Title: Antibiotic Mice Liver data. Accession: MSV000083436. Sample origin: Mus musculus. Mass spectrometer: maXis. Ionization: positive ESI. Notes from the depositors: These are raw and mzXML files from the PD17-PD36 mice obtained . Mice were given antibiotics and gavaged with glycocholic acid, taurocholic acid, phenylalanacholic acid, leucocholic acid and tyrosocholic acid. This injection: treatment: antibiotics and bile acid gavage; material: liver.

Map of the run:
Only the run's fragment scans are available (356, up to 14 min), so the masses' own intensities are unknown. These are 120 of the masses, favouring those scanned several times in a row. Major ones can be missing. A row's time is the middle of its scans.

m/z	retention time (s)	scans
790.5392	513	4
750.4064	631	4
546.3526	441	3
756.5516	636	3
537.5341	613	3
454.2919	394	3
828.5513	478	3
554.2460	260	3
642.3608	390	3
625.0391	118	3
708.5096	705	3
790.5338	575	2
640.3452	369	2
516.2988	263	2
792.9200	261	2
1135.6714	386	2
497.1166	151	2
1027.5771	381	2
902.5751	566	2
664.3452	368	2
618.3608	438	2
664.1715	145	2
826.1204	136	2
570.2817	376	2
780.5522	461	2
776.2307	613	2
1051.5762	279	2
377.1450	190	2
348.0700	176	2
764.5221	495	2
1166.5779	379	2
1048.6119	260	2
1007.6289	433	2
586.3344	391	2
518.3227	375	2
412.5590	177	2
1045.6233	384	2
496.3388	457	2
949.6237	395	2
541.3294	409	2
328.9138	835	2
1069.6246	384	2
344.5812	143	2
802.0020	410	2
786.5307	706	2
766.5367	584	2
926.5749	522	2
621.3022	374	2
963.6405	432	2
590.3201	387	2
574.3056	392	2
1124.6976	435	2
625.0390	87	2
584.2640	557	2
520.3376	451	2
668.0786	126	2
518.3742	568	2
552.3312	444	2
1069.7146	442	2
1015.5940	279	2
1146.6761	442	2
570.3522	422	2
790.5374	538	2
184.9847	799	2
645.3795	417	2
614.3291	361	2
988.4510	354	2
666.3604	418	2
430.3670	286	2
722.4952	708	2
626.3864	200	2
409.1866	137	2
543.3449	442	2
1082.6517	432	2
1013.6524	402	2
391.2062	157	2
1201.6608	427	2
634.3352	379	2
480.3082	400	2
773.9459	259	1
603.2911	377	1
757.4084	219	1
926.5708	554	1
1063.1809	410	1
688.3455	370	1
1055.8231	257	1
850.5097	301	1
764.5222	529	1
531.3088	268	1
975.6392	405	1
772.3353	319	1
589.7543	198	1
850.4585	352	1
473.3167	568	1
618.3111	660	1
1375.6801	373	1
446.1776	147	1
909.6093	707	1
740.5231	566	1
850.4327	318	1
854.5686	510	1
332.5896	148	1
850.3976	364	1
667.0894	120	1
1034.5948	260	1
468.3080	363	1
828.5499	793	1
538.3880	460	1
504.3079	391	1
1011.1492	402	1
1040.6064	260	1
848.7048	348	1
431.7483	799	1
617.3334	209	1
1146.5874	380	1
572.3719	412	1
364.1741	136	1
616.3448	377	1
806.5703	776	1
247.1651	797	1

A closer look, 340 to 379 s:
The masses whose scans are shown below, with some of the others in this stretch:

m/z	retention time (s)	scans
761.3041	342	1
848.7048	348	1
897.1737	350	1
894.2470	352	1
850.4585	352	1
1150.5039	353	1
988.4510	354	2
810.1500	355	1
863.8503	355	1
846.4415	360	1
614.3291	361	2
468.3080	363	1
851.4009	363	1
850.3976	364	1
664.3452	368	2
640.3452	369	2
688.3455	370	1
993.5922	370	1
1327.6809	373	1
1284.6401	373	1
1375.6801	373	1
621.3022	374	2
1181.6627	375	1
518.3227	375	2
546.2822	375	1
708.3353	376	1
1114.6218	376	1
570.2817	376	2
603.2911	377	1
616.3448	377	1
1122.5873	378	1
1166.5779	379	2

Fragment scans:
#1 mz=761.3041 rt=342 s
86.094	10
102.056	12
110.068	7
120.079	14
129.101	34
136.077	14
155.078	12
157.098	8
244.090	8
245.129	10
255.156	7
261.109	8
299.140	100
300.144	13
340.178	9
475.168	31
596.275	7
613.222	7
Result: Tentatively Bilirubin glucuronide, C=CC1=C(C)C(=Cc2[nH]c(Cc3[nH]c(C=C4NC(=O)C(C)=C4C=C)c(C)c3CCC(=O)O)c(CCC(=O)OC3OC(C(=O)O)C(O)C(O)C3O)c2C)NC1=O or a related isomer (C39H44N4O12, [M+H]+). Estimated probability 0.51. Class: Tetrapyrroles and derivatives. A better scan would help confirm this.
Peak formulas, by exact mass:
  596.275 C35H38N3O6+
  475.168 C23H27N2O9+
  299.140 C20H17N3+•
  245.129 C14H17N2O2+
  129.101 C6H13N2O+
  120.079 C8H10N+
Possible structures for C39H44N4O12 [M+H]+ (probability):
  Bilirubin glucuronide, C=CC1=C(C)C(=Cc2[nH]c(Cc3[nH]c(C=C4NC(=O)C(C)=C4C=C)c(C)c3CCC(=O)O)c(CCC(=O)OC3OC(C(=O)O)C(O)C(O)C3O)c2C)NC1=O: 19%
  mono(glucosyluronic acid)bilirubin, C=CC1=C(C)C(=Cc2[nH]c(Cc3[nH]c(C=C4NC(=O)C(C)=C4C=C)c(C)c3CCC(=O)OC3OC(C(=O)O)C(O)C(O)C3O)c(CCC(=O)O)c2C)NC1=O: 17%
  none of these: 64%

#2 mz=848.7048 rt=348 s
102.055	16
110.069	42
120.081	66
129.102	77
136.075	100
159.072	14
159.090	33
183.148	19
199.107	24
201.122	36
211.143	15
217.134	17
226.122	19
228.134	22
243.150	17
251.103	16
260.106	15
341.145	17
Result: By mass alone: 159.090 C10H11N2+, 120.081 C8H10N+, 102.055 C4H8NO2+. Possible markers: 159.090 (tryptophan immonium), 120.081 (phenylalanine immonium).

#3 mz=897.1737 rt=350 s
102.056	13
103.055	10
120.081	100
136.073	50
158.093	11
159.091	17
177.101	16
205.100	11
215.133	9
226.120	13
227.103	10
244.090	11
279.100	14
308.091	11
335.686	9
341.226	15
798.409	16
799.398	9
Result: By mass alone: 159.091 C10H11N2+, 103.055 C8H7+. Possible markers: 159.091 (tryptophan immonium).

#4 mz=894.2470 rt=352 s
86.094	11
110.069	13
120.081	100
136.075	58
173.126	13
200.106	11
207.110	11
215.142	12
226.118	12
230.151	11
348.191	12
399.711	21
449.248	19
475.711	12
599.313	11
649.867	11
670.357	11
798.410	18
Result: By mass alone: 136.075 C8H10NO+, 120.081 C8H10N+. Possible markers: 136.075 (tyrosine immonium), 120.081 (phenylalanine immonium).

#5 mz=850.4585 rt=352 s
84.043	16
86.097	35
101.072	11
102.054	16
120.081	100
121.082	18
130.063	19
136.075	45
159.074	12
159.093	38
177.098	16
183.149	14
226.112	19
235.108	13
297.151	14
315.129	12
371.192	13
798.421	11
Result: By mass alone: 84.043 C4H6NO+. Possible markers: 84.043 (glutamate or glutamine fragment).

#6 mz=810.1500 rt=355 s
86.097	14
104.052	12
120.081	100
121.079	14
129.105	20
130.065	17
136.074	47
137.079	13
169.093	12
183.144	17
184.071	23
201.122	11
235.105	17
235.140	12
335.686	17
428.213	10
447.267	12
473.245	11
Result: By mass alone: 130.065 C9H8N+, 120.081 C8H10N+. Possible markers: 130.065 (indole methylene), 120.081 (phenylalanine immonium).

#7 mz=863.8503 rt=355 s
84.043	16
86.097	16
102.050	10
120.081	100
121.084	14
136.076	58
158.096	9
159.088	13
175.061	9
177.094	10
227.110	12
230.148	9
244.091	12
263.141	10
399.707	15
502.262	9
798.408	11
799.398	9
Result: By mass alone: 158.096 C11H12N+, 120.081 C8H10N+, 84.043 C4H6NO+. Possible markers: 120.081 (phenylalanine immonium), 84.043 (glutamate or glutamine fragment).

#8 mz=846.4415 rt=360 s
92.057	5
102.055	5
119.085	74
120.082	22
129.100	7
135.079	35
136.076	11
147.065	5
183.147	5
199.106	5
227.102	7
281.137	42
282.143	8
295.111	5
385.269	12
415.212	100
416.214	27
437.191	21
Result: Tentative composition C48H64NO12+. Another ion of the same compound would help confirm this. Estimated probability 0.76.
Peak formulas, by exact mass:
  437.191 C33H25O+
  415.212 C24H31O6+
  295.111 C22H15O+
  281.137 C15H21O5+
  147.065 C6H11O4+
  136.076 C8H10NO+
  119.085 C9H11+
  102.055 C4H8NO2+

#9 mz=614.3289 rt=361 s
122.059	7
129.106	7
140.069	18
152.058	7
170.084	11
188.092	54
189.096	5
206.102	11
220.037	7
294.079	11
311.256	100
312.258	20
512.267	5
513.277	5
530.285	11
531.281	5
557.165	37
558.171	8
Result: Tentative composition C27H53NO12P+. Estimated probability 0.59.
Peak formulas, by exact mass:
  530.285 C26H45NO8P+
  311.256 C19H35O3+
  220.037 C7H11NO5P+
  206.102 C8H16NO5+
  188.092 C8H14NO4+
  140.069 C7H10NO2+
  122.059 C7H8NO+
Possible structures for C27H52NO12P [M+H]+ (probability):
  CCCCCCC=CCCCCCCCC(=O)OCC(O)COP(=O)(O)OCCNCC1(O)OCC(O)C(O)C1O (in silico): 9%
  CCCCCCC=CCCCCCCCC(=O)OC(CO)COP(=O)(O)OCCNCC1(O)OCC(O)C(O)C1O (in silico): 4%
  none of these: 87%

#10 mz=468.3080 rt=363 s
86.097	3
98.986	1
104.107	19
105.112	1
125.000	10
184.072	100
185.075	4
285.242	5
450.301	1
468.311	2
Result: Lipid: LPC 14:0 (C22H46NO7P, [M+H]+).
Peak formulas, by exact mass:
  468.311 precursor
  285.242 C17H33O3+
  184.072 C5H15NO4P+
  125.000 C2H6O4P+
  104.107 C5H14NO+

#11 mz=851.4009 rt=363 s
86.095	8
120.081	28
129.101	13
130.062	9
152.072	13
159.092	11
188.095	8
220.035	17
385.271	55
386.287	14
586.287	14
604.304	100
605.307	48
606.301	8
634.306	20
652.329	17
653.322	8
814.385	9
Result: By mass alone: 159.092 C10H11N2+, 120.081 C8H10N+. Possible markers: 120.081 (phenylalanine immonium).

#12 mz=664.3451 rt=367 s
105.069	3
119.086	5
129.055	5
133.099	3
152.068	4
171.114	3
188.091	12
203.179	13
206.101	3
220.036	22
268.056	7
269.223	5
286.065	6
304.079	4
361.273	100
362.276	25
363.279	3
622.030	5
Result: C31H55NO12P+; most likely C31H54NO12P as [M+H]+. No structure assigned. Estimated probability 0.87.
Peak formulas, by exact mass:
  361.273 C23H37O3+
  268.056 C8H15NO7P+
  220.036 C7H11NO5P+
  203.179 C15H23+
  188.091 C8H14NO4+
Possible structures for C31H54NO12P [M+H]+ (probability):
  CCCCCC=CCC=CCC=CCC=CCCCC(=O)OC(CO)COP(=O)(O)OCCNCC1(O)OCC(O)C(O)C1O (in silico): 15%
  CCCCCC=CCC=CCC=CCC=CCCCC(=O)OCC(O)COP(=O)(O)OCCNCC1(O)OCC(O)C(O)C1O (in silico): 6%
  none of these: 79%

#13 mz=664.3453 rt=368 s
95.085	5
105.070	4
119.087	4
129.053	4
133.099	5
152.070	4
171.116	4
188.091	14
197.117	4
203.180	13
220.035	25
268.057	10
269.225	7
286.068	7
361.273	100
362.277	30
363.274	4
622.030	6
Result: C31H55NO12P+; most likely C31H54NO12P as [M+H]+. No structure assigned. Estimated probability 0.80.
Peak formulas, by exact mass:
  361.273 C23H37O3+
  286.068 C8H17NO8P+
  269.225 C20H29+
  268.057 C8H15NO7P+
  220.035 C7H11NO5P+
  188.091 C8H14NO4+
  152.070 C8H10NO2+
  95.085 C7H11+
Possible structures for C31H54NO12P [M+H]+ (probability):
  CCCCCC=CCC=CCC=CCC=CCCCC(=O)OC(CO)COP(=O)(O)OCCNCC1(O)OCC(O)C(O)C1O (in silico): 15%
  CCCCCC=CCC=CCC=CCC=CCCCC(=O)OCC(O)COP(=O)(O)OCCNCC1(O)OCC(O)C(O)C1O (in silico): 5%
  none of these: 80%

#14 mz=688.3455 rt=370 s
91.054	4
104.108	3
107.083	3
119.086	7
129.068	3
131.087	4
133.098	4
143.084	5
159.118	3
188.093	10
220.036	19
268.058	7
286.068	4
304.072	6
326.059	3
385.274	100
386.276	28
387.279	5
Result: Tentative composition C33H55NO12P+. Estimated probability 0.66.
Peak formulas, by exact mass:
  385.274 C25H37O3+
  304.072 C15H15NO4P+
  286.068 C8H17NO8P+
  268.058 C8H15NO7P+
  220.036 C7H11NO5P+
  143.084 C11H11+
  119.086 C9H11+
Possible structures for C33H54NO12P [M+H]+ (probability):
  CCC=CCC=CCC=CCC=CCC=CCC=CCCC(=O)OC(CO)COP(=O)(O)OCCNCC1(O)OCC(O)C(O)C1O: 33%
  CCC=CCC=CCC=CCC=CCC=CCC=CCCC(=O)OCC(O)COP(=O)(O)OCCNCC1(O)OCC(O)C(O)C1O: 14%
  none of these: 53%

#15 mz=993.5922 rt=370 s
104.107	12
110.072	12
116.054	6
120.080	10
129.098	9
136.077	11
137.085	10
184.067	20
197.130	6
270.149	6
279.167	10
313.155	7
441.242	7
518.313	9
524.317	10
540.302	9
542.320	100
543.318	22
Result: By mass alone: 120.080 C8H10N+, 104.107 C5H14NO+.

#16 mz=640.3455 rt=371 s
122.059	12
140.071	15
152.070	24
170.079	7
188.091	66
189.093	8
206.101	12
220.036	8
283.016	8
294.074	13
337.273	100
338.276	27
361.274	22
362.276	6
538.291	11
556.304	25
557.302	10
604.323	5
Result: C29H55NO12P+; most likely C29H54NO12P as [M+H]+. No structure assigned. Estimated probability 0.96. Class: Glycerophospholipids.
Peak formulas, by exact mass:
  604.323 C29H51NO10P+ loss of 2 H2O
  556.304 C28H47NO8P+
  538.291 C28H45NO7P+
  361.274 C23H37O3+
  337.273 C21H37O3+
  294.074 C17H12NO4+
  220.036 C7H11NO5P+
  206.101 C8H16NO5+
  188.091 C8H14NO4+
  152.070 C8H10NO2+
  140.071 C7H10NO2+
  122.059 C7H8NO+
Possible structures for C29H54NO12P [M+H]+ (probability):
  CCCCCC=CCC=CCCCCCCCC(=O)OCC(O)COP(=O)(O)OCCNCC1(O)OCC(O)C(O)C1O: 44%
  CCCCCC=CCC=CCCCCCCCC(=O)OC(CO)COP(=O)(O)OCCNCC1(O)OCC(O)C(O)C1O: 27%
  Hexosyl LPE 18:2, CCCCCC=CCC=CCCCCCCCC(=O)OC(CO)COP(=O)(O)OCCNC1OC(CO)C(O)C(O)C1O: 6%
  none of these: 23%

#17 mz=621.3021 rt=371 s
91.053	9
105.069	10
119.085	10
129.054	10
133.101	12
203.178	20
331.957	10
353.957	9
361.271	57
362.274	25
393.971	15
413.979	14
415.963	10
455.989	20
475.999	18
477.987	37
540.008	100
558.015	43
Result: Composition C29H50O12P+; not identified further. Some main peaks are unassigned, so the spectrum may be mixed.

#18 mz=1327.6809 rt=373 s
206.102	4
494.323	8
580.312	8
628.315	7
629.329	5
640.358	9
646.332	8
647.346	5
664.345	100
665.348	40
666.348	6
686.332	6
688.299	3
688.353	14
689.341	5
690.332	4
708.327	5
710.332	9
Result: Tentative composition C62H109N2O24P2+. Another ion of the same compound would help confirm this. Some main peaks are unassigned, so the spectrum may be mixed.

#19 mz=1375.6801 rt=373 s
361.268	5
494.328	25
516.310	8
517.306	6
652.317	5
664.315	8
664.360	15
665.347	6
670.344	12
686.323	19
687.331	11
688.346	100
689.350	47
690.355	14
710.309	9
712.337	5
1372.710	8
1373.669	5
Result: Tentative composition C66H109N2O24P2+. Another ion of the same compound would help confirm this. Some main peaks are unassigned, so the spectrum may be mixed.

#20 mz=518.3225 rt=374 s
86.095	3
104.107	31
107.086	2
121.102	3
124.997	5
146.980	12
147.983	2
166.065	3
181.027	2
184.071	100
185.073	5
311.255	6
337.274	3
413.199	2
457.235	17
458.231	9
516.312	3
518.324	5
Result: Composition C26H49NO7P+; not identified further. A better scan would help confirm this.

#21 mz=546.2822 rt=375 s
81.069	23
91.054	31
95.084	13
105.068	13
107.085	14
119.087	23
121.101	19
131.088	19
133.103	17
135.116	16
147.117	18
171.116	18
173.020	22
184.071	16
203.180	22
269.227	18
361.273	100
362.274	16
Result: Composition C26H45NO9P+; not identified further. Estimated probability 0.99. Class: Glycerophospholipids.
Peak formulas, by exact mass:
  361.273 C23H37O3+
  269.227 C20H29+
  203.180 C15H23+
  173.020 C3H10O6P+
  171.116 C13H15+
  147.117 C11H15+
  135.116 C10H15+
  121.101 C9H13+
  107.085 C8H11+
  91.054 C7H7+
  81.069 C6H9+

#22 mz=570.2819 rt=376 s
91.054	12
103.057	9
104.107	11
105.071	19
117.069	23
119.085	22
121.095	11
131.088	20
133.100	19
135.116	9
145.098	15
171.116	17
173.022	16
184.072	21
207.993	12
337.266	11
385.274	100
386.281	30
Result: Probably LPS 22:6, C28H44NO9P, as [M+H]+. Estimated probability 0.76.
Peak formulas, by exact mass:
  386.281 C21H41NO3P+
  385.274 C25H37O3+
  184.072 C5H15NO4P+
  171.116 C13H15+
  135.116 C10H15+
  133.100 C10H13+
  119.085 C9H11+
  117.069 C9H9+
  104.107 C5H14NO+
  91.054 C7H7+

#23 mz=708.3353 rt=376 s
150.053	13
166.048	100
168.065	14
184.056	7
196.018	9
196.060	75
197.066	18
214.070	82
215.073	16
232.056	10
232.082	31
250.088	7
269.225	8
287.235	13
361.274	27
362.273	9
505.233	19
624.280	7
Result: By mass alone: 168.065 C8H10NO3+.

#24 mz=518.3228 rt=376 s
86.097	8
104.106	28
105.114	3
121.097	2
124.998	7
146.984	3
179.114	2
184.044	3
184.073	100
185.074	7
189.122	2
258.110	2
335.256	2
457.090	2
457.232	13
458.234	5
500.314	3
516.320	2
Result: C26H49NO7P+; most likely C26H48NO7P as [M+H]+. No structure assigned. Estimated probability 0.87. Class: Glycerophospholipids.
Peak formulas, by exact mass:
  184.073 C5H15NO4P+
  104.106 C5H14NO+

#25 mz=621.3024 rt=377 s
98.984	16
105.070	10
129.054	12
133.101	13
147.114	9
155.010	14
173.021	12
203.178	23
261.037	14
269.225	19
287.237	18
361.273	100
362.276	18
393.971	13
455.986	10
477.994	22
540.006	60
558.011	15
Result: Tentatively the lipid LPI 20:4 (C29H49O12P, [M+H]+). Estimated probability 0.53.
Peak formulas, by exact mass:
  361.273 C23H37O3+
  287.237 C20H31O+
  269.225 C20H29+
  261.037 C6H14O9P+
  173.021 C3H10O6P+
  155.010 C3H8O5P+
  133.101 C10H13+
  129.054 C6H9O3+
  105.070 C8H9+
  98.984 H4O4P+

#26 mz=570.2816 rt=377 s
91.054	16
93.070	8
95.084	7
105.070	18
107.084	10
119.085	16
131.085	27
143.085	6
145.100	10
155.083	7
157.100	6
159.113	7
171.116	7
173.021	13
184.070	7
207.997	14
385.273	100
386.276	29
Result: [M+H]+ of C28H44NO9P. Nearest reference: LPS 22:6; the fit is partial.
Peak formulas, by exact mass:
  385.273 C25H37O3+
  173.021 C3H10O6P+
  171.116 C13H15+
  157.100 C12H13+
  145.100 C11H13+
  143.085 C11H11+
  131.085 C10H11+
  119.085 C9H11+
  107.084 C8H11+
  105.070 C8H9+
  95.084 C7H11+
  93.070 C7H9+
  91.054 C7H7+

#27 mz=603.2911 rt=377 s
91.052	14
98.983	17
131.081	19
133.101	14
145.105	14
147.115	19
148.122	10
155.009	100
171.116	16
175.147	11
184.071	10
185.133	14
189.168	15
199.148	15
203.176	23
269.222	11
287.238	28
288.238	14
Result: Composition C29H48O11P+; not identified further. Another ion of the same compound would help confirm this.

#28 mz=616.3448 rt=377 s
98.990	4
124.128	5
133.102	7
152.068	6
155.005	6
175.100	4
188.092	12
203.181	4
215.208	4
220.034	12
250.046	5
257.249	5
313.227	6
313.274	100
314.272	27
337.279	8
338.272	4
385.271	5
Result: C27H55NO12P+; most likely C27H54NO12P as [M+H]+. No structure assigned. Estimated probability 0.85. Class: Glycerophospholipids.
Peak formulas, by exact mass:
  313.274 C22H35N+•
  250.046 C8H13NO6P+
Possible structures for C27H54NO12P [M+H]+ (probability):
  CCCCCCCCCCCCCCCC(=O)OCC(O)COP(=O)(O)OCCNCC1(O)OCC(O)C(O)C1O: 23%
  CCCCCCCCCCCCCCCC(=O)OC(CO)COP(=O)(O)OCCNCC1(O)OCC(O)C(O)C1O: 10%
  none of these: 67%

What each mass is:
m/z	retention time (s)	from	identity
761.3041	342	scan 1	tentatively Bilirubin glucuronide or an isomer, C39H44N4O12 [M+H]+
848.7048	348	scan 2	unknown
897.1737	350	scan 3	unknown
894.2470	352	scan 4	unknown
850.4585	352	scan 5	unknown
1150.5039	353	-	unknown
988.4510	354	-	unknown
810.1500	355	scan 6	unknown
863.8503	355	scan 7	unknown
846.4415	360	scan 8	tentatively C48H64NO12+
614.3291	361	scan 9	tentatively C27H53NO12P+
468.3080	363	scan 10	LPC 14:0, C22H46NO7P [M+H]+
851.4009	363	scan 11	unknown
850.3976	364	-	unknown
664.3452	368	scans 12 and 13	probably C31H54NO12P [M+H]+
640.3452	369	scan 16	probably C29H54NO12P [M+H]+
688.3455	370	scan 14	tentatively C33H55NO12P+
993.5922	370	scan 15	unknown
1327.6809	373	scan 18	tentatively C62H109N2O24P2+ (the spectrum may be mixed)
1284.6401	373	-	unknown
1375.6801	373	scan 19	tentatively C66H109N2O24P2+ (the spectrum may be mixed)
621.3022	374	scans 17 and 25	tentatively LPI 20:4, C29H49O12P [M+H]+
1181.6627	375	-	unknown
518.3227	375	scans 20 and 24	probably C26H48NO7P [M+H]+
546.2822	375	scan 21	C26H45NO9P+
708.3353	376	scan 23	unknown
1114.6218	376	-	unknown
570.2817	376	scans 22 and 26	likely LPS 22:6, C28H44NO9P [M+H]+
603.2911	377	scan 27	probably C29H48O11P+
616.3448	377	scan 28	probably C27H54NO12P [M+H]+
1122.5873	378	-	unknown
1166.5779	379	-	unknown